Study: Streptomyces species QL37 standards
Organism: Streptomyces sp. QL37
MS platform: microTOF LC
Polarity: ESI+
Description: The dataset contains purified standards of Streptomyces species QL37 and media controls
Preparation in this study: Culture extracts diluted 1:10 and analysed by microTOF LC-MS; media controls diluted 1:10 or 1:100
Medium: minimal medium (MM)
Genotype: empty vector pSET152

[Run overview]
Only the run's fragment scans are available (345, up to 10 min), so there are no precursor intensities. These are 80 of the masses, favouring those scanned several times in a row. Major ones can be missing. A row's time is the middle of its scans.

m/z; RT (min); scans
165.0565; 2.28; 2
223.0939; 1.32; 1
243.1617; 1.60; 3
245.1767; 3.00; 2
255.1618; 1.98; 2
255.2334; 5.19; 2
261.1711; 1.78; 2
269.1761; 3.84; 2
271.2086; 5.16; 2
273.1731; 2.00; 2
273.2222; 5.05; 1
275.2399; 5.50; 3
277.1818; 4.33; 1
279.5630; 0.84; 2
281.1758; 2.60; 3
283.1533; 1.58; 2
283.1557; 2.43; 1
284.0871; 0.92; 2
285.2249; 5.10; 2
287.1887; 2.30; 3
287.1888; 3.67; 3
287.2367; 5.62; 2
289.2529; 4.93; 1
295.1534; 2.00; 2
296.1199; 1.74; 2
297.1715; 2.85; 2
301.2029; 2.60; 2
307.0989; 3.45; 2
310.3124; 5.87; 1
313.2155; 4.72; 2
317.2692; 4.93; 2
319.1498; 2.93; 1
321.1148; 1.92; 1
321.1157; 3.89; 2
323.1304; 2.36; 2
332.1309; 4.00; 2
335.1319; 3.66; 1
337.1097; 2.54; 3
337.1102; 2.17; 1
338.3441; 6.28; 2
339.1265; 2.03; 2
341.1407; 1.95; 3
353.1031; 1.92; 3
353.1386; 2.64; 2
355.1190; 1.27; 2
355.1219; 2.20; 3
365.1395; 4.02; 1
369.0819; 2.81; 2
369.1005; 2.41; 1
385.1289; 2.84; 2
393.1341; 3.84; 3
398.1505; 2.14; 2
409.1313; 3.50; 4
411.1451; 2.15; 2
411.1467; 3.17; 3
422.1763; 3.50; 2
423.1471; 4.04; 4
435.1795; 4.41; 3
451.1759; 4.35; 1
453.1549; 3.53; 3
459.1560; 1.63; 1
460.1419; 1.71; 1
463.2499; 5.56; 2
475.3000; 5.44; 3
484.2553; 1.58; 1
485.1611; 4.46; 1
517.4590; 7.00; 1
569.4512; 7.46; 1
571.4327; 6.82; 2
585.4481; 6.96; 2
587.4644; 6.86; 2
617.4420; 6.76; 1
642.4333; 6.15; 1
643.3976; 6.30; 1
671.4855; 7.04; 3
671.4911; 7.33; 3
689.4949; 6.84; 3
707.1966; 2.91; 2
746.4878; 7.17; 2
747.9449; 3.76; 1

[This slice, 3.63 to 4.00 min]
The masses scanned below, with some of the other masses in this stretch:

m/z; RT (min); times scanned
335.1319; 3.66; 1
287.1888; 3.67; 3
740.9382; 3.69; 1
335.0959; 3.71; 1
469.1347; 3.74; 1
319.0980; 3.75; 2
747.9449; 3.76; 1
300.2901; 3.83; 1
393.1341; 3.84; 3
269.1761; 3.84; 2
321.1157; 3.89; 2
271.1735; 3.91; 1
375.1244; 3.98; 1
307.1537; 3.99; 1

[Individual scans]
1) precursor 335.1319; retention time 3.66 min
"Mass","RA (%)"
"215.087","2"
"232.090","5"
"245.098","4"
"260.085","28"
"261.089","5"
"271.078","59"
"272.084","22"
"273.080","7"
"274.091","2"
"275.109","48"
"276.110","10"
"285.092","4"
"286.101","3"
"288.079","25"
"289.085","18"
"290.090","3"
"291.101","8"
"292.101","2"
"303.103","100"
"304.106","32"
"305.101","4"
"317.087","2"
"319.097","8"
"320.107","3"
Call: Precursor loses CH4O to 303.103, C2H4O2 to 275.109. Assigned product ions: 303.103 C20H15O3+, 289.085 C19H13O3+, 275.109 C19H15O2+, 271.078 C19H11O2+. C21H19O4+; most likely C21H18O4 as [M+H]+. No structure assigned. (p = 0.78)

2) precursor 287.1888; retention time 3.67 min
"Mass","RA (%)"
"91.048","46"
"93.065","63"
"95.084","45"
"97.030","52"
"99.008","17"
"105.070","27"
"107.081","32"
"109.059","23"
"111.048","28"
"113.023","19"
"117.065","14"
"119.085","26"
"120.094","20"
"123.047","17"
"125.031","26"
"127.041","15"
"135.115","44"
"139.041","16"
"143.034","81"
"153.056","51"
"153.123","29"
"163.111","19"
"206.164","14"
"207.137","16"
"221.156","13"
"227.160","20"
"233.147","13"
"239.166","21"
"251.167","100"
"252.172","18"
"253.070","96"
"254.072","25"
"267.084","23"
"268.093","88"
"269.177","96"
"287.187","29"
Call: Precursor loses H2O to 269.177, 2 H2O to 251.167.

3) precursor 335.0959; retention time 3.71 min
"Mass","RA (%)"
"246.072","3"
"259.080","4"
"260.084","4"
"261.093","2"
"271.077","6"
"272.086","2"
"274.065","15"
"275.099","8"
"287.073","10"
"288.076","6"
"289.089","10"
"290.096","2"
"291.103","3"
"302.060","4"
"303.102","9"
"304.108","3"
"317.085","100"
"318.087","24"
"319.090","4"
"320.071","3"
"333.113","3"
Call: Probably not a sample metabolite as such: iron adduct ion, FeC16H23O4+. (p = 0.63)

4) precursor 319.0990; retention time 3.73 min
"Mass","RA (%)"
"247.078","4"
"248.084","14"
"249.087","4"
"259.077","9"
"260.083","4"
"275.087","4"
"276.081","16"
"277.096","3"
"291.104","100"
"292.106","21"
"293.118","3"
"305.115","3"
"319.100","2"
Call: Assigned ions: 291.104 C19H15O3+, 259.077 C18H11O2+. The ion is C20H15O4+. (p = 0.98)

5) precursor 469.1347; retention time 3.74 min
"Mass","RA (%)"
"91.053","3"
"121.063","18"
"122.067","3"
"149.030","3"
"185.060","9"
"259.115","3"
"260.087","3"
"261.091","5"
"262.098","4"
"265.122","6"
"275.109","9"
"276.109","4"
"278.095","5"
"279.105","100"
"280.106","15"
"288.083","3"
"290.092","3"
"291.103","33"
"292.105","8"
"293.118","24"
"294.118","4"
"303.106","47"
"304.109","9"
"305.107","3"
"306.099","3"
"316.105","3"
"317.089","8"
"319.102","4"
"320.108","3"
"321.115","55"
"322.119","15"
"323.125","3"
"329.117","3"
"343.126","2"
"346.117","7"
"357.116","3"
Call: Ranked ion formulas (unconfirmed): C19H26NaO12+, score 0.12.

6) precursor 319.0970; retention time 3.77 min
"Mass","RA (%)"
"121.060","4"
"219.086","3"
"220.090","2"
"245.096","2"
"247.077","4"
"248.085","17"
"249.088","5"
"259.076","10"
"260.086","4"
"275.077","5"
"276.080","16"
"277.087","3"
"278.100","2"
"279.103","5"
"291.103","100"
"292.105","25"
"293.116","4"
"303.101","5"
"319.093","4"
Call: Assigned ions: 291.103 C19H15O3+, 259.076 C18H11O2+. The ion is C20H15O4+. (p = 0.98)

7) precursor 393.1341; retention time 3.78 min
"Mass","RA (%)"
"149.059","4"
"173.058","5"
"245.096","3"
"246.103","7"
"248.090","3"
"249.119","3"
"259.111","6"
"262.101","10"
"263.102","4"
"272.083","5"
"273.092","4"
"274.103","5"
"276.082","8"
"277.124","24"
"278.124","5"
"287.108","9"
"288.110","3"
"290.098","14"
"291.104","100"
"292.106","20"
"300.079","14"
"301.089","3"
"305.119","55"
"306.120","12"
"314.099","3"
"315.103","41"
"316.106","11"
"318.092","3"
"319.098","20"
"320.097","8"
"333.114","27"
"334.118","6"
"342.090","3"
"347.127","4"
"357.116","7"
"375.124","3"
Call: Precursor loses C2H4O2 to 333.114. Assigned ions: 305.119 C20H17O3+, 291.104 C19H15O3+. Tentative composition C23H21O6+. (p = 0.77)

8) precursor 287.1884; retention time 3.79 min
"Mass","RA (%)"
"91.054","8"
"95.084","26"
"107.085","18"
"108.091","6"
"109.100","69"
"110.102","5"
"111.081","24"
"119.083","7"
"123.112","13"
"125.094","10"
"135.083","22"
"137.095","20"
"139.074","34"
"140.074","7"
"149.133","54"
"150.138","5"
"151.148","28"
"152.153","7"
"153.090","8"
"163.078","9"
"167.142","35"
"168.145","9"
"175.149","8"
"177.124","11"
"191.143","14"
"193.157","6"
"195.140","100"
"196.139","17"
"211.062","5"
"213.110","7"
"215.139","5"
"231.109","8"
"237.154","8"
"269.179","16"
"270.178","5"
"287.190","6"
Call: Assigned ions: 195.140 C12H19O2+, 167.142 C11H19O+, 149.133 C11H17+, 109.100 C8H13+. Tentative composition C15H27O5+. (p = 0.57)

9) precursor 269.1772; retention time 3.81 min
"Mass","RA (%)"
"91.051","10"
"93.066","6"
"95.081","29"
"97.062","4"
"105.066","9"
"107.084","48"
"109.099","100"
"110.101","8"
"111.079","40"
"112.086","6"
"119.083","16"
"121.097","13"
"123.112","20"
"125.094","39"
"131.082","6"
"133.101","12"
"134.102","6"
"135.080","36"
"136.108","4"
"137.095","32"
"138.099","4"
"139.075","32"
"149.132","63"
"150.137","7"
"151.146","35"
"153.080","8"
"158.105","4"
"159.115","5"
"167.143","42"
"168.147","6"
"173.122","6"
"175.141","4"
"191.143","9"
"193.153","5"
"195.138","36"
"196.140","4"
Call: Fragment formulas: 149.132 C11H17+, 107.084 C8H11+. C15H25O4+; most likely C15H24O4 as [M+H]+. No structure assigned. (p = 0.85)

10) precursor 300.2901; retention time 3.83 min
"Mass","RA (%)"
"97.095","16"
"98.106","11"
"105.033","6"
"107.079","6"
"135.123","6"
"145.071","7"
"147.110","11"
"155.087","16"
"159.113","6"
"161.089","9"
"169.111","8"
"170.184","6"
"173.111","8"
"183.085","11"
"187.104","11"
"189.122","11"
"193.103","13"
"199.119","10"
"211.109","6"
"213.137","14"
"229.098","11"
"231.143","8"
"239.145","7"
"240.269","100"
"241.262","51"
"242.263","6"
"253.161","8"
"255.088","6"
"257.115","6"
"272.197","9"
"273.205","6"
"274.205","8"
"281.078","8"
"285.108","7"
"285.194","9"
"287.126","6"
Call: Precursor loses C2H4O2 to 240.269. Tentative composition C18H38NO2+. Much of the strong signal is not assigned to this ion.

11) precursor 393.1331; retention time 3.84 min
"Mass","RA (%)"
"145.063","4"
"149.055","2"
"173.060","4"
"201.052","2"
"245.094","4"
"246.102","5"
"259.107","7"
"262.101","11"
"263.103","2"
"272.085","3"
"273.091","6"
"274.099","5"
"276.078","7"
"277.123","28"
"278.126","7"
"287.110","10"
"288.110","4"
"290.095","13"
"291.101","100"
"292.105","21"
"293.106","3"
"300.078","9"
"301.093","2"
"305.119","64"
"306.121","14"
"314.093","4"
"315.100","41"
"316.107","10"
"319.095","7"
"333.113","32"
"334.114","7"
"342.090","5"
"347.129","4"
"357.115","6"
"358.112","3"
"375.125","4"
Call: Peaks explained: 333.113 C21H17O4+, 315.100 C21H15O3+, 305.119 C20H17O3+, 291.101 C19H15O3+, 287.110 C20H15O2+, 277.123 C19H17O2+. Tentative composition C23H21O6+. (p = 0.77)

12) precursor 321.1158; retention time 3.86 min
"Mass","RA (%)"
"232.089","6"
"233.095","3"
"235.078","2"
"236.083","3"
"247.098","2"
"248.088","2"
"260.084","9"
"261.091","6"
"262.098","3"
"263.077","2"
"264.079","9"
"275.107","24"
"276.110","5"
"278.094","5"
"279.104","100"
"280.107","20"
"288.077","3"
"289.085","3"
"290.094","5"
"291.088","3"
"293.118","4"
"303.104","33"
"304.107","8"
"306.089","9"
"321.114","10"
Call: Precursor loses H2O to 303.104, C2H2O to 279.104, CH2O2 to 275.107. Fragments: 303.104 C20H15O3+, 279.104 C18H15O3+, 275.107 C19H15O2+. Tentative composition C20H17O4+. (p = 0.77)

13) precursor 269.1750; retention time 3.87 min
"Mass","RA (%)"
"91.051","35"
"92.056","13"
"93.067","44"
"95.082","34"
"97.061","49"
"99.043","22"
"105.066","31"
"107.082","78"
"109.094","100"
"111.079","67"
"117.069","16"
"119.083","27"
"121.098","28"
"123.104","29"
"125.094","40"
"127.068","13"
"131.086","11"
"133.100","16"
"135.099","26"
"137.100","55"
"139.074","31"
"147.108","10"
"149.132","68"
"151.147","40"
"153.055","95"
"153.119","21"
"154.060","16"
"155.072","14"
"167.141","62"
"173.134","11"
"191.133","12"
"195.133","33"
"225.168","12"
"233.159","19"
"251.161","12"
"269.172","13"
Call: Precursor loses H2O to 251.161. Assigned ions: 167.141 C11H19O+, 153.055 C8H9O3+, 151.147 C11H19+, 149.132 C11H17+, 125.094 C8H13O+, 111.079 C7H11O+. Tentative composition C15H25O4+. Much of the strong signal is not assigned to this ion.

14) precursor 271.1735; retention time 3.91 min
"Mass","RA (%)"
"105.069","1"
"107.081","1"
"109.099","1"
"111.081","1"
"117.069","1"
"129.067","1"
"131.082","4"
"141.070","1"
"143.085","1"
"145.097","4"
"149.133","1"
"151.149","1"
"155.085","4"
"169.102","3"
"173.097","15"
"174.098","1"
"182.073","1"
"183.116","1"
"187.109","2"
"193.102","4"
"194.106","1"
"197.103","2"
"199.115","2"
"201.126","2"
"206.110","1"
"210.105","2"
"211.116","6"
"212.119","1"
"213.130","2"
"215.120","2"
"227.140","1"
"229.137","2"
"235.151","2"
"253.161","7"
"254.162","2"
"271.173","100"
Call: Precursor loses H2O to 253.161, 2 H2O to 235.151. Fragment formulas: 253.161 C18H21O+, 193.102 C15H13+, 173.097 C12H13O+, 155.085 C12H11+. [M+H]+ of C18H22O2; best candidate, uncertain: Trenbolone, CC12C=CC3=C4CCC(=O)C=C4CCC3C1CCC2O. (p = 0.58).
Ranked candidates for C18H22O2 [M+H]+:
- Trenbolone, CC12C=CC3=C4CCC(=O)C=C4CCC3C1CCC2O, p=58%
- Dienedione, CC12CCC3=C4CCC(=O)C=C4CCC3C1CCC2=O, p=5%
- not listed, p=37%

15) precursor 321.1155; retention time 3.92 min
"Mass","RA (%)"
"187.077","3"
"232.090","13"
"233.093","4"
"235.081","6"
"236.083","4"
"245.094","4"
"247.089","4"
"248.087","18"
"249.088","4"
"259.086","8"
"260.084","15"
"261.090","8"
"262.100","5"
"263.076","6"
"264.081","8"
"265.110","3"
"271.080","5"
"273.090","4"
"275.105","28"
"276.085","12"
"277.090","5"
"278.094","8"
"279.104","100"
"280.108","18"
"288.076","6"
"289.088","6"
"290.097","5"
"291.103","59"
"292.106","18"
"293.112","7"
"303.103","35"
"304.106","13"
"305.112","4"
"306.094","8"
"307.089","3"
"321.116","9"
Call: Precursor loses H2O to 303.103, CH2O to 291.103, C2H2O to 279.104. Assigned product ions: 291.103 C19H15O3+, 279.104 C18H15O3+. Tentative composition C20H17O4+. (p = 0.77)

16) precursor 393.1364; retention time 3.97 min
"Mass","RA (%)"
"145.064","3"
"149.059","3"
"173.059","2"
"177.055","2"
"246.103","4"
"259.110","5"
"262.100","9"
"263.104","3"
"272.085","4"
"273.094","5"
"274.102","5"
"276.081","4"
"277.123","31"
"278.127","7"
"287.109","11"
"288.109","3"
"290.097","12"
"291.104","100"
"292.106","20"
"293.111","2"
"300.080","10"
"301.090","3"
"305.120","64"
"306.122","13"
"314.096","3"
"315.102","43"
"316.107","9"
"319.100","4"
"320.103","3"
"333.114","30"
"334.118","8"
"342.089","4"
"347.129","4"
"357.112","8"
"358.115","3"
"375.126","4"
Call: Precursor loses C2H4O2 to 333.114. Fragment formulas: 315.102 C21H15O3+, 305.120 C20H17O3+, 291.104 C19H15O3+. Tentative composition C23H21O6+. (p = 0.77)

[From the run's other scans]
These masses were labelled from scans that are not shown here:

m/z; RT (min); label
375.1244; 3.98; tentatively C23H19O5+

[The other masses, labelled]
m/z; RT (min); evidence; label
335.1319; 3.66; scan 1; probably C21H18O4 [M+H]+
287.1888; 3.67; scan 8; tentatively C15H27O5+
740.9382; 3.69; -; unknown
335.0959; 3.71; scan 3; probably an iron adduct ion
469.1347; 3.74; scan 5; unknown
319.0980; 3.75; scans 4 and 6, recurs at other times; C20H15O4+ (perhaps background, or a peak's tail)
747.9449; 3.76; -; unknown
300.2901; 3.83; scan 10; tentatively C18H38NO2+ (the spectrum may be mixed)
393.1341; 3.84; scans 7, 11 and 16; tentatively C23H21O6+
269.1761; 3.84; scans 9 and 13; probably C15H24O4 [M+H]+
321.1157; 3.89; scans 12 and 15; tentatively C20H17O4+
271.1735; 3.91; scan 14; tentatively Trenbolone, C18H22O2 [M+H]+
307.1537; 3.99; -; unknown